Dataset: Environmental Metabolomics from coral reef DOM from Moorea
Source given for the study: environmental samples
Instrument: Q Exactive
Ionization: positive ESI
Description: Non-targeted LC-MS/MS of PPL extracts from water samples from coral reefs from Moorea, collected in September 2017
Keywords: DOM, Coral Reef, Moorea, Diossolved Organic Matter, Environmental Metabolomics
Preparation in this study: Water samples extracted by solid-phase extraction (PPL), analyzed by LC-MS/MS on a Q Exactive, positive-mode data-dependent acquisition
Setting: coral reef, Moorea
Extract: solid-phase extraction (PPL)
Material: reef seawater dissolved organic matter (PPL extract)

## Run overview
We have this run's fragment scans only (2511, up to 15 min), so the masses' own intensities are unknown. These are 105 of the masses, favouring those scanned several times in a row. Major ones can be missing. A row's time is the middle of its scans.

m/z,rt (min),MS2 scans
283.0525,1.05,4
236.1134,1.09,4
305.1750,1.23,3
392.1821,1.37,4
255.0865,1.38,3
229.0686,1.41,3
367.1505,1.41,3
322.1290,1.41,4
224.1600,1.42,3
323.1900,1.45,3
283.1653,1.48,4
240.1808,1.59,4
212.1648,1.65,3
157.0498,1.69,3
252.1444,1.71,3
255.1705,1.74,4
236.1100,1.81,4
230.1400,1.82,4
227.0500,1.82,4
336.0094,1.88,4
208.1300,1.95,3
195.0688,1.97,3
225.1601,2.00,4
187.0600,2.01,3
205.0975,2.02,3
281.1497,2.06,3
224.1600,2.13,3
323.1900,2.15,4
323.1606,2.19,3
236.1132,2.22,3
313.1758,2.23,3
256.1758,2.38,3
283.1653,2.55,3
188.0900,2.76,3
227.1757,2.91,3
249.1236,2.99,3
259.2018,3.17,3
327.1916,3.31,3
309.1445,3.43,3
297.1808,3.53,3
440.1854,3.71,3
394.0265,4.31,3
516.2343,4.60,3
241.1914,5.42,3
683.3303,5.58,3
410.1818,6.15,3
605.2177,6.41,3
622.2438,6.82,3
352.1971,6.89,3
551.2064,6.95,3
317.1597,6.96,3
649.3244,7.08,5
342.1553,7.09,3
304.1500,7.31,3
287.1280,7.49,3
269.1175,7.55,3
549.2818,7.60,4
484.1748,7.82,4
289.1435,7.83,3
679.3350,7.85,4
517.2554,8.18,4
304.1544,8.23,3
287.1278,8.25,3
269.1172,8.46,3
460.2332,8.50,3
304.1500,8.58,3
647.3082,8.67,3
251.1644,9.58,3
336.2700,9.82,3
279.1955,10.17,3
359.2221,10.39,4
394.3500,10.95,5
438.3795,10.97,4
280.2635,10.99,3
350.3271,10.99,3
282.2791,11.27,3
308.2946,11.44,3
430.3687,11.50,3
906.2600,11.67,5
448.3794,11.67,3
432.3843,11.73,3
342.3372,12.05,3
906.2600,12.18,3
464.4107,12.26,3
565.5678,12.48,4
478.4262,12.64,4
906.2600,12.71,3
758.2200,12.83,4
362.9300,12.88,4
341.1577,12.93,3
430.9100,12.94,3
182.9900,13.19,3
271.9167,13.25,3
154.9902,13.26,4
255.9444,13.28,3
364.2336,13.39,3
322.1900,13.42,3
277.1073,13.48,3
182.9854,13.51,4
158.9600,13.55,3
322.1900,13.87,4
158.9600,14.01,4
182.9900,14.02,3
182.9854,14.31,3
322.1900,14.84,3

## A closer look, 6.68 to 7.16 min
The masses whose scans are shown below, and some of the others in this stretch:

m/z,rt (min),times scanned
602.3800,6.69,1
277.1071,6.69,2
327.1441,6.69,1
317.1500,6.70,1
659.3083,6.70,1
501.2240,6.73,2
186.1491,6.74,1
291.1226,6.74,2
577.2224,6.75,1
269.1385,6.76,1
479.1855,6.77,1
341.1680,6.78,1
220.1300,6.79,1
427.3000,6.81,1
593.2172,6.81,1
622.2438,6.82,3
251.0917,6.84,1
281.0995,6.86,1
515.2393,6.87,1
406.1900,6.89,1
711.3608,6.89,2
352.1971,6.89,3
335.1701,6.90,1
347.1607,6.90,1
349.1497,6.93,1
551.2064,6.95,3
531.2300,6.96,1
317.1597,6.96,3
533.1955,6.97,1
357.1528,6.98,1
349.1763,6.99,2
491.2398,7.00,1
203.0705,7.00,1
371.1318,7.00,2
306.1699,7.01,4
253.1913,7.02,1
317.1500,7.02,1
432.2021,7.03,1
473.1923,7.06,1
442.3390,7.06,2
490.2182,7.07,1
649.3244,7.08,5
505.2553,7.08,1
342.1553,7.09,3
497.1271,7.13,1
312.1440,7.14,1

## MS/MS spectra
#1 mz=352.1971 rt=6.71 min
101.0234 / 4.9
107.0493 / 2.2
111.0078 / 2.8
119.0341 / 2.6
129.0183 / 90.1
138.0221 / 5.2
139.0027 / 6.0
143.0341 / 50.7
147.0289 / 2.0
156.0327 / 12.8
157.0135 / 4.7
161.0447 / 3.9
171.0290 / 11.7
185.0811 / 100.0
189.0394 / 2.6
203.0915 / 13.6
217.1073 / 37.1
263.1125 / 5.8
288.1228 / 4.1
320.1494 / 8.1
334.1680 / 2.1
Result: C15H30NO8+; most likely C15H26O8 as [M+NH4]+. No structure assigned.
Annotated peaks:
  m/z 263.1125 C11H19O7+ loss of C4H11NO
  m/z 217.1073 C10H17O5+
  m/z 203.0915 C9H15O5+
  m/z 185.0811 C9H13O4+
  m/z 171.0290 C7H7O5+
  m/z 157.0135 C6H5O5+
  m/z 143.0341 C6H7O4+
  m/z 129.0183 C5H5O4+
  m/z 101.0234 C4H5O3+

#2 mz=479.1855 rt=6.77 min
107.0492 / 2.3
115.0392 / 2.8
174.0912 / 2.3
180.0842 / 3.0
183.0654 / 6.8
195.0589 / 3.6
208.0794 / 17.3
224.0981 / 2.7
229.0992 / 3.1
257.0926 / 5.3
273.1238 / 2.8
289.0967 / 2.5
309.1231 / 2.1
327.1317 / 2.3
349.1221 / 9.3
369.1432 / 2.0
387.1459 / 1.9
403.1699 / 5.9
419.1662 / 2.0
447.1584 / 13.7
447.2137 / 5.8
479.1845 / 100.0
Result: Mass differences fit CH4O to 447.1584. By mass alone: 115.0392 C5H7O3+, 107.0492 C7H7O+.

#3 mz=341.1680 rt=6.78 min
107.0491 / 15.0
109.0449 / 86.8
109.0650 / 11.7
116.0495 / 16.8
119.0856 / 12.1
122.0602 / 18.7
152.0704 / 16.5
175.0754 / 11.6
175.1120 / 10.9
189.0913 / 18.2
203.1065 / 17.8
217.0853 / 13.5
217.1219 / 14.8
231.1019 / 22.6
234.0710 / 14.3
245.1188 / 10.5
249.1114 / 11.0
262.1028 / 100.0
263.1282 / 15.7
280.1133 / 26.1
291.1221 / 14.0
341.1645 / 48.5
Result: By mass alone: 122.0602 C7H8NO+, 119.0856 C9H11+, 116.0495 C8H6N+, 109.0650 C7H9O+, 107.0491 C7H7O+.

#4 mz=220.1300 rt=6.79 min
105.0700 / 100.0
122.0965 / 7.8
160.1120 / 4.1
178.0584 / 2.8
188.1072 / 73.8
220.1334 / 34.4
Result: By mass alone: 122.0965 C8H12N+.

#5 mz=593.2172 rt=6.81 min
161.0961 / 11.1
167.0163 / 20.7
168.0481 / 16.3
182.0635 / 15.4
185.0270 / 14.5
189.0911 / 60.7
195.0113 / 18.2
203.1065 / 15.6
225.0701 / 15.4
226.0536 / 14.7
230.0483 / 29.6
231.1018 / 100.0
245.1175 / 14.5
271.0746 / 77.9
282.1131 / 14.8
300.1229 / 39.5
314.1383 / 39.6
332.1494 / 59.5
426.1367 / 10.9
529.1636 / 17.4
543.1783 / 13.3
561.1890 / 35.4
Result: Ranked ion formulas (unconfirmed): C28H37N2O10S+ 0.10.

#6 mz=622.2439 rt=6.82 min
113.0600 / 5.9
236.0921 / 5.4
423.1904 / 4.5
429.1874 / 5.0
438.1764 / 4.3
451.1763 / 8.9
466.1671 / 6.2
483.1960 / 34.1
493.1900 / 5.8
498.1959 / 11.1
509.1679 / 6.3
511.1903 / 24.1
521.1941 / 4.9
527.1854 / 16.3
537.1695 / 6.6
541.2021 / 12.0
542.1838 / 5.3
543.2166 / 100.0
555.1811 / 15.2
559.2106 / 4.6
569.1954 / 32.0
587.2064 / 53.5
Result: Mass differences fit H2O + NH3 to 587.2064. By mass alone: 113.0600 C6H9O2+. Ranked ion formulas (unconfirmed): C29H40N3O10S+ 0.14.

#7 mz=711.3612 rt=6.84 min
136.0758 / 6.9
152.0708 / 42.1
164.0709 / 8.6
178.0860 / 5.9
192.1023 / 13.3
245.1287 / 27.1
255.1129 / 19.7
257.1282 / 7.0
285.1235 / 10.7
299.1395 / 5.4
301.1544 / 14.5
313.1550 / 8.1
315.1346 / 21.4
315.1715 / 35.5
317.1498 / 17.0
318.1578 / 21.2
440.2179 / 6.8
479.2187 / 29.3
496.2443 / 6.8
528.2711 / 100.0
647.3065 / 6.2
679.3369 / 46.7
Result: Mass differences fit CH4O to 679.3369. By mass alone: 152.0708 C8H10NO2+, 136.0758 C8H10NO+.

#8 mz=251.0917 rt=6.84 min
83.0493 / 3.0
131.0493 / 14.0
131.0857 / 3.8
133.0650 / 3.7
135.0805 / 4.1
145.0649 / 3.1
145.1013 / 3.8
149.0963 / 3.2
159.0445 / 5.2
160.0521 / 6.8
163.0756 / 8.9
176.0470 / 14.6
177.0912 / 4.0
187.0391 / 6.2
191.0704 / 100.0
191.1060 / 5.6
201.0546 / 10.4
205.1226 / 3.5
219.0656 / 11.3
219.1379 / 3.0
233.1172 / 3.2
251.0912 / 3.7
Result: [M+H]+ of C13H14O5; a weak lead is dimethyl 2-[(4-hydroxyphenyl)methylidene]butanedioate, COC(=O)CC(=Cc1ccc(O)cc1)C(=O)OC or something close to it.
Annotated peaks:
  m/z 251.0912 C13H15O5+ precursor
  m/z 219.0656 C12H11O4+ loss of CH4O
  m/z 201.0546 C12H9O3+
  m/z 191.0704 C11H11O3+ loss of C2H4O2
  m/z 187.0391 C11H7O3+
  m/z 176.0470 C10H8O3+•
  m/z 163.0756 C10H11O2+ loss of C3H4O3
  m/z 159.0445 C10H7O2+ loss of C3H8O3
  m/z 135.0805 C9H11O+
  m/z 131.0493 C9H7O+

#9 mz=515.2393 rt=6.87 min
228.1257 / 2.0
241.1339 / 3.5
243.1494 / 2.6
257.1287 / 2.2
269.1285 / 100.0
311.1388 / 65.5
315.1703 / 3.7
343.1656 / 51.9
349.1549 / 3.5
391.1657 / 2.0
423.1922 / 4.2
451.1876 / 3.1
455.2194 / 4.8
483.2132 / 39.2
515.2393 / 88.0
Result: Mass differences fit CH4O to 483.2132. Ranked ion formulas (unconfirmed): C27H35N2O8+ 0.50.

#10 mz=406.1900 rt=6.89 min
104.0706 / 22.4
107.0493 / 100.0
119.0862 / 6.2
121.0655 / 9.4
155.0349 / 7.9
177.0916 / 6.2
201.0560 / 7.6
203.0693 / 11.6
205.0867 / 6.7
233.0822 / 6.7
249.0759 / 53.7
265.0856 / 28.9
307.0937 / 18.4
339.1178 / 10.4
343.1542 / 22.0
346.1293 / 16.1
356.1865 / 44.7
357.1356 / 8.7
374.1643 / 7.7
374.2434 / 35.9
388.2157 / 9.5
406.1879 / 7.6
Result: By mass alone: 121.0655 C8H9O+, 119.0862 C9H11+, 107.0493 C7H7O+, 104.0706 C4H10NO2+.

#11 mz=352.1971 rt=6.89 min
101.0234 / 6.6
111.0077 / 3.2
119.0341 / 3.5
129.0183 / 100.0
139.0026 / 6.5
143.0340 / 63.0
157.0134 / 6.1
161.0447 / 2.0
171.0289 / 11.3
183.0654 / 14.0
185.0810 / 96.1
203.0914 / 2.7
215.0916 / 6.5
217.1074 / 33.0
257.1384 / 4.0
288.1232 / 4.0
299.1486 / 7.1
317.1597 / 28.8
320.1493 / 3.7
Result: C15H30NO8+; most likely C15H26O8 as [M+NH4]+. No structure assigned.
Annotated peaks:
  m/z 317.1597 C15H25O7+ loss of H2O + NH3
  m/z 299.1486 C15H23O6+ loss of 2 H2O + NH3
  m/z 217.1074 C10H17O5+
  m/z 185.0810 C9H13O4+
  m/z 183.0654 C9H11O4+
  m/z 171.0289 C7H7O5+
  m/z 157.0134 C6H5O5+
  m/z 143.0340 C6H7O4+
  m/z 129.0183 C5H5O4+
  m/z 101.0234 C4H5O3+

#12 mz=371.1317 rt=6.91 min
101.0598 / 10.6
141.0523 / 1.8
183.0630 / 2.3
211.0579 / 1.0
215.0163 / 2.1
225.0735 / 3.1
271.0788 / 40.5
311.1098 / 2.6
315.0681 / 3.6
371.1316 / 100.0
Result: C15H24NaO9+; most likely C15H24O9 as [M+Na]+. No structure assigned. Likely class: Carboxylic acids and derivatives.
Annotated peaks:
  m/z 371.1316 C15H24NaO9+ precursor
  m/z 315.0681 C11H16NaO9+ loss of C4H8
  m/z 311.1098 C13H20NaO7+ loss of C2H4O2
  m/z 271.0788 C10H16NaO7+
  m/z 225.0735 C9H14NaO5+
  m/z 215.0163 C6H8NaO7+
  m/z 183.0630 C7H12NaO4+
  m/z 141.0523 C5H10NaO3+
  m/z 101.0598 C5H9O2+

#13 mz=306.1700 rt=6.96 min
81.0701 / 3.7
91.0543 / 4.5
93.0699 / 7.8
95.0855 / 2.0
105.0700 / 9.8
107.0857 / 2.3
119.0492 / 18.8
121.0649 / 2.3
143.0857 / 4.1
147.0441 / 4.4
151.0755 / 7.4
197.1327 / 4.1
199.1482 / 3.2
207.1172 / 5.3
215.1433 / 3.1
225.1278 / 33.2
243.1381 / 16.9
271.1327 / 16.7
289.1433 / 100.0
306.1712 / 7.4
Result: Level 3: related to the [M+NH4]+ ion of 11a-Hydroxy-4,4,9-trimethyl-9-vinyl-1,2,3,4,9,10,11,11a-octahydrodibenzo[c,e]oxepine-5,7-dione, C=CC1(C)C=C2C(=O)OC(=O)C3=C(CCCC3(C)C)C2(O)CC1, with -C2H4 (-28.0313 Da). Ion C17H24NO4+, neutral C17H20O4. The formula is firmer than the structure.
Annotated peaks:
  m/z 306.1712 C17H24NO4+ precursor
  m/z 289.1433 C17H21O4+ loss of NH3
  m/z 271.1327 C17H19O3+ loss of H2O + NH3
  m/z 243.1381 C16H19O2+ loss of CH5NO2
  m/z 225.1278 C16H17O+
  m/z 207.1172 C16H15+
  m/z 197.1327 C15H17+
  m/z 143.0857 C11H11+
  m/z 107.0857 C8H11+
  m/z 105.0700 C8H9+
  m/z 93.0699 C7H9+
  m/z 91.0543 C7H7+

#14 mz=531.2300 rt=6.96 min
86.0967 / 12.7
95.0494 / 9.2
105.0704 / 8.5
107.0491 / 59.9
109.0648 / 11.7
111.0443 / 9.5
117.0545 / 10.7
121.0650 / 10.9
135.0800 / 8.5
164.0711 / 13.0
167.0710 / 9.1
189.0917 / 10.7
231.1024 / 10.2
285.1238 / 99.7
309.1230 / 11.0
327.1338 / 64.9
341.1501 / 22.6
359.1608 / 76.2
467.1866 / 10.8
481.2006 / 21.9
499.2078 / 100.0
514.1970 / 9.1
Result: By mass alone: 167.0710 C9H11O3+, 121.0650 C8H9O+, 117.0545 C5H9O3+, 111.0443 C6H7O2+, 109.0648 C7H9O+, 107.0491 C7H7O+, 105.0704 C8H9+, 95.0494 C6H7O+, 86.0967 C5H12N+.

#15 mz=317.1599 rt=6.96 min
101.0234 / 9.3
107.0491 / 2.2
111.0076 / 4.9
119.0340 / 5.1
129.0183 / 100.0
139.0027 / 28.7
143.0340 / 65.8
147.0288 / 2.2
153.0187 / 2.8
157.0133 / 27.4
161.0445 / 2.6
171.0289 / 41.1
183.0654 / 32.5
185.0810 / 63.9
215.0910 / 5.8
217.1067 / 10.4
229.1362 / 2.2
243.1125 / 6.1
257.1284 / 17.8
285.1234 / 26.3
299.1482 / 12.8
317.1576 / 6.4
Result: This mass peaks at the same time as that of scan 1, and together they fit one molecule, C15H26O8, as [M+NH4]+ there and [M+H-H2O]+ here. The ion is then C15H25O7+.
Annotated peaks:
  m/z 317.1576 C15H25O7+ precursor
  m/z 299.1482 C15H23O6+ loss of H2O
  m/z 217.1067 C10H17O5+
  m/z 215.0910 C10H15O5+
  m/z 185.0810 C9H13O4+
  m/z 183.0654 C9H11O4+
  m/z 171.0289 C7H7O5+
  m/z 157.0133 C6H5O5+
  m/z 143.0340 C6H7O4+
  m/z 129.0183 C5H5O4+
  m/z 119.0340 C4H7O4+
  m/z 111.0076 C5H3O3+
  m/z 101.0234 C4H5O3+

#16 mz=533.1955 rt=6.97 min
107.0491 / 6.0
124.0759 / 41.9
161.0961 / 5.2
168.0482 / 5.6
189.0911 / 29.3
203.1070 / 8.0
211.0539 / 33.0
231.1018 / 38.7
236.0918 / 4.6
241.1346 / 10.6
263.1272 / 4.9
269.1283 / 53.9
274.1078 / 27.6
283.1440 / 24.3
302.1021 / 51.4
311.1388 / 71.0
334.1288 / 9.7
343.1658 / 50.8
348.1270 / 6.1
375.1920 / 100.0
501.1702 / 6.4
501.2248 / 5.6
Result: Ranked ion formulas (unconfirmed): C26H33N2O8S+ 0.64. Assuming C26H33N2O8S+: fragments: 501.2248 C26H33N2O8+, 501.1702 C25H29N2O7S+, 375.1920 C20H27N2O5+, 348.1270 C18H22NO4S+, 343.1658 C19H23N2O4+, 334.1288 C17H20NO6+, 311.1388 C18H19N2O3+, 302.1021 C16H16NO5+, 283.1440 C17H19N2O2+, 274.1078 C15H16NO4+, 269.1283 C16H17N2O2+, 263.1272 C15H19O4+, 241.1346 C15H17N2O+, 236.0918 C12H14NO4+, 231.1018 C14H15O3+, 203.1070 C13H15O2+, 189.0911 C12H13O2+, 168.0482 C8H10NOS+, 161.0961 C11H13O+, 124.0759 C7H10NO+, 107.0491 C7H7O+.

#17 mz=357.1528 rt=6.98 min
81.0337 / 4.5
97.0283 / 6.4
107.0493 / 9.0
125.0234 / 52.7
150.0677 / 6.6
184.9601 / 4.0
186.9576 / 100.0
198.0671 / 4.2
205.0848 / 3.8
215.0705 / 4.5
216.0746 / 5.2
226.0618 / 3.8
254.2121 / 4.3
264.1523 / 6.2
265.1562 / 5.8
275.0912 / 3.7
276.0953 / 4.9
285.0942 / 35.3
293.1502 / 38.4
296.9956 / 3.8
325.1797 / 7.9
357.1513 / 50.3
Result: Best ion formula, uncertain: C15H26NaO8+. This ion alone may not settle the call. Some main peaks are unassigned, so the spectrum may be mixed.

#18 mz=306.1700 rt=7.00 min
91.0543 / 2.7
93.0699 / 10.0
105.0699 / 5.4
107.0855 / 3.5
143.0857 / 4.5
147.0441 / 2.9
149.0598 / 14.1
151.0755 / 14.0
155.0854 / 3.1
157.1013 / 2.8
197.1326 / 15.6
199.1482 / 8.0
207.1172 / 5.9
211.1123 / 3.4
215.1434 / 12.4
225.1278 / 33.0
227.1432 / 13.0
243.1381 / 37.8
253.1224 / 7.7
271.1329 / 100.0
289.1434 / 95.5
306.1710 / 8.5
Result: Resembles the [M+NH4]+ spectrum of 11a-Hydroxy-4,4,9-trimethyl-9-vinyl-1,2,3,4,9,10,11,11a-octahydrodibenzo[c,e]oxepine-5,7-dione (C=CC1(C)C=C2C(=O)OC(=O)C3=C(CCCC3(C)C)C2(O)CC1, m/z 334.2013); the precursor differs by -C2H4. So [M+NH4]+ of C17H20O4. The scaffold is a hypothesis.
Annotated peaks:
  m/z 306.1710 C17H24NO4+ precursor
  m/z 289.1434 C17H21O4+ loss of NH3
  m/z 271.1329 C17H19O3+ loss of H2O + NH3
  m/z 253.1224 C17H17O2+ loss of 2 H2O + NH3
  m/z 243.1381 C16H19O2+ loss of CH5NO2
  m/z 227.1432 C16H19O+ loss of CH5NO3
  m/z 225.1278 C16H17O+
  m/z 211.1123 C15H15O+
  m/z 207.1172 C16H15+
  m/z 197.1326 C15H17+
  m/z 157.1013 C12H13+
  m/z 155.0854 C12H11+
  m/z 143.0857 C11H11+
  m/z 107.0855 C8H11+
  m/z 105.0699 C8H9+
  m/z 93.0699 C7H9+
  m/z 91.0543 C7H7+

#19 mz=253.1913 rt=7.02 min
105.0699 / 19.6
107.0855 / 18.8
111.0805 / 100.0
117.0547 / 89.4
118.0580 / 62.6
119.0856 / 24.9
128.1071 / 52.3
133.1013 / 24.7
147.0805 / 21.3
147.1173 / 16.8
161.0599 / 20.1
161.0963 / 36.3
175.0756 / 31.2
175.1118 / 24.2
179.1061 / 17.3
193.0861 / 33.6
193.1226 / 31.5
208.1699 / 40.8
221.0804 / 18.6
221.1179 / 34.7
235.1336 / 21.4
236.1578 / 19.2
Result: Best ion formula, uncertain: C14H25N2O2+. This spectrum alone may not be enough to confirm it.
Annotated peaks:
  m/z 208.1699 C13H22NO+ loss of CH3NO
  m/z 193.1226 C12H17O2+ loss of C2H8N2
  m/z 179.1061 C11H15O2+ loss of C3H10N2
  m/z 175.1118 C12H15O+
  m/z 161.0963 C11H13O+
  m/z 147.1173 C11H15+
  m/z 133.1013 C10H13+
  m/z 128.1071 C7H14NO+
  m/z 119.0856 C9H11+
  m/z 111.0805 C7H11O+
  m/z 107.0855 C8H11+
  m/z 105.0699 C8H9+

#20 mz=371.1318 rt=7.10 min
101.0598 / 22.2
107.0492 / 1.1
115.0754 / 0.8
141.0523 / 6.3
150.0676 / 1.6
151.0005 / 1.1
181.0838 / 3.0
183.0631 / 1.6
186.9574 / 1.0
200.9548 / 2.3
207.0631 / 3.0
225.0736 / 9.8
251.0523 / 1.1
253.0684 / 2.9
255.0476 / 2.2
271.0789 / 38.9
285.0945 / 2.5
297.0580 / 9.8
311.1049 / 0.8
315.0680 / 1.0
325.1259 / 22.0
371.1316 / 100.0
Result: C15H24NaO9+; most likely C15H24O9 as [M+Na]+. No structure assigned. Likely class: Carboxylic acids and derivatives.
Annotated peaks:
  m/z 371.1316 C15H24NaO9+ precursor
  m/z 325.1259 C14H22NaO7+ loss of CH2O2
  m/z 297.0580 C11H14NaO8+ loss of C4H10O
  m/z 285.0945 C11H18NaO7+ loss of C4H6O2
  m/z 271.0789 C10H16NaO7+
  m/z 255.0476 C9H12NaO7+
  m/z 253.0684 C10H14NaO6+
  m/z 225.0736 C9H14NaO5+
  m/z 207.0631 C9H12NaO4+
  m/z 183.0631 C7H12NaO4+
  m/z 181.0838 C8H14NaO3+
  m/z 141.0523 C5H10NaO3+
  m/z 101.0598 C5H9O2+

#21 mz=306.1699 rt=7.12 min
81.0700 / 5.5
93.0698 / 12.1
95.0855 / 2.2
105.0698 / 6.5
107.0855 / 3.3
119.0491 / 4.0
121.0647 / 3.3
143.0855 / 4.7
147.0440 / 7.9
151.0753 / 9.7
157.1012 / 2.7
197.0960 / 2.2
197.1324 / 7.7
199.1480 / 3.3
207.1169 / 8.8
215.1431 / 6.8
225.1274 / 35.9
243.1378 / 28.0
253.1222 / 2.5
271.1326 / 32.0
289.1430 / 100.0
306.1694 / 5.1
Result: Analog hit: 11a-Hydroxy-4,4,9-trimethyl-9-vinyl-1,2,3,4,9,10,11,11a-octahydrodibenzo[c,e]oxepine-5,7-dione | C=CC1(C)C=C2C(=O)OC(=O)C3=C(CCCC3(C)C)C2(O)CC1 | [M+NH4]+ | delta -28.0313 | -C2H4. So [M+NH4]+ of C17H20O4. Treat the relationship as a lead only.
Annotated peaks:
  m/z 306.1694 C17H24NO4+ precursor
  m/z 289.1430 C17H21O4+ loss of NH3
  m/z 271.1326 C17H19O3+ loss of H2O + NH3
  m/z 253.1222 C17H17O2+ loss of 2 H2O + NH3
  m/z 243.1378 C16H19O2+ loss of CH5NO2
  m/z 225.1274 C16H17O+
  m/z 207.1169 C16H15+
  m/z 197.1324 C15H17+
  m/z 197.0960 C14H13O+
  m/z 157.1012 C12H13+
  m/z 143.0855 C11H11+
  m/z 107.0855 C8H11+
  m/z 105.0698 C8H9+
  m/z 93.0698 C7H9+

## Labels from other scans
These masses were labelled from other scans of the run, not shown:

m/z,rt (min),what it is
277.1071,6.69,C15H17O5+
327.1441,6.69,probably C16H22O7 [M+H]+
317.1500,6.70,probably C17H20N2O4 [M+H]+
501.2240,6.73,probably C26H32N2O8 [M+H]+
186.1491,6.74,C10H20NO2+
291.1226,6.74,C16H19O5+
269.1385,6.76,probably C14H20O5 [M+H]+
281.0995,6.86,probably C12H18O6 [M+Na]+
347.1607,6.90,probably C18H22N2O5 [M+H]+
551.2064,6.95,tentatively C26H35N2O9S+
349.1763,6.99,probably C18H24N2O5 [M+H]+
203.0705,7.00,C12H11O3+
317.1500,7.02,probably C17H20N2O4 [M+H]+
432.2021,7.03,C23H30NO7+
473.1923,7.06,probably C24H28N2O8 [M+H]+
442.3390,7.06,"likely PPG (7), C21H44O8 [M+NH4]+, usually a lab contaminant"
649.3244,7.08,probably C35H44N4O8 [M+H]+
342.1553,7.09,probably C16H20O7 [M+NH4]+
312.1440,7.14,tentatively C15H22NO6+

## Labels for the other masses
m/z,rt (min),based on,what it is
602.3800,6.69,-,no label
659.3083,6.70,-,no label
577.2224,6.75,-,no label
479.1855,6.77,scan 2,no label
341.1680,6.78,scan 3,no label
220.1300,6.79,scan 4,no label
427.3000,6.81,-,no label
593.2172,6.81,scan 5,no label
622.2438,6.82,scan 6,no label
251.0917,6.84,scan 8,"tentatively dimethyl 2-[(4-hydroxyphenyl)methylidene]butanedioate or an isomer, C13H14O5 [M+H]+"
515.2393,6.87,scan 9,no label
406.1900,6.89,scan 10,no label
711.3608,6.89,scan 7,no label
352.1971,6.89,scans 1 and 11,probably C15H26O8 [M+NH4]+
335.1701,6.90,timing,probably [M+H]+ of the molecule that gives 352.1971 (C15H26O8)
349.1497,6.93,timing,probably [M+H]+ of the molecule that gives 371.1318 (C15H24O9)
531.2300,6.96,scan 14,no label
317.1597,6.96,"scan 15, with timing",probably [M+H-H2O]+ of the molecule that gives 352.1971 (C15H26O8)
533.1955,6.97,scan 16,no label
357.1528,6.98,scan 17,tentatively C15H26NaO8+ (the spectrum may be mixed)
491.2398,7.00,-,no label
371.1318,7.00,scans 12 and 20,probably C15H24O9 [M+Na]+
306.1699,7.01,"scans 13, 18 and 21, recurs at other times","probably C17H20O4 [M+NH4]+ (perhaps background, or a peak's tail)"
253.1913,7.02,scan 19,tentatively C14H25N2O2+
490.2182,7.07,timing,probably [M+NH4]+ of the molecule that gives 473.1923 (C24H28N2O8)
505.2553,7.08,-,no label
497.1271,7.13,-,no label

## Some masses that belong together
- At 6.89 min, 3 masses probably come from one molecule, C15H26O8: 352.1971 [M+NH4]+, 335.1701 [M+H]+ and 317.1597 [M+H-H2O]+.
- At 7.00 min, 2 masses probably come from one molecule, C15H24O9: 371.1318 [M+Na]+ and 349.1497 [M+H]+.
- At 7.06 min, 2 masses probably come from one molecule, C24H28N2O8: 473.1923 [M+H]+ and 490.2182 [M+NH4]+.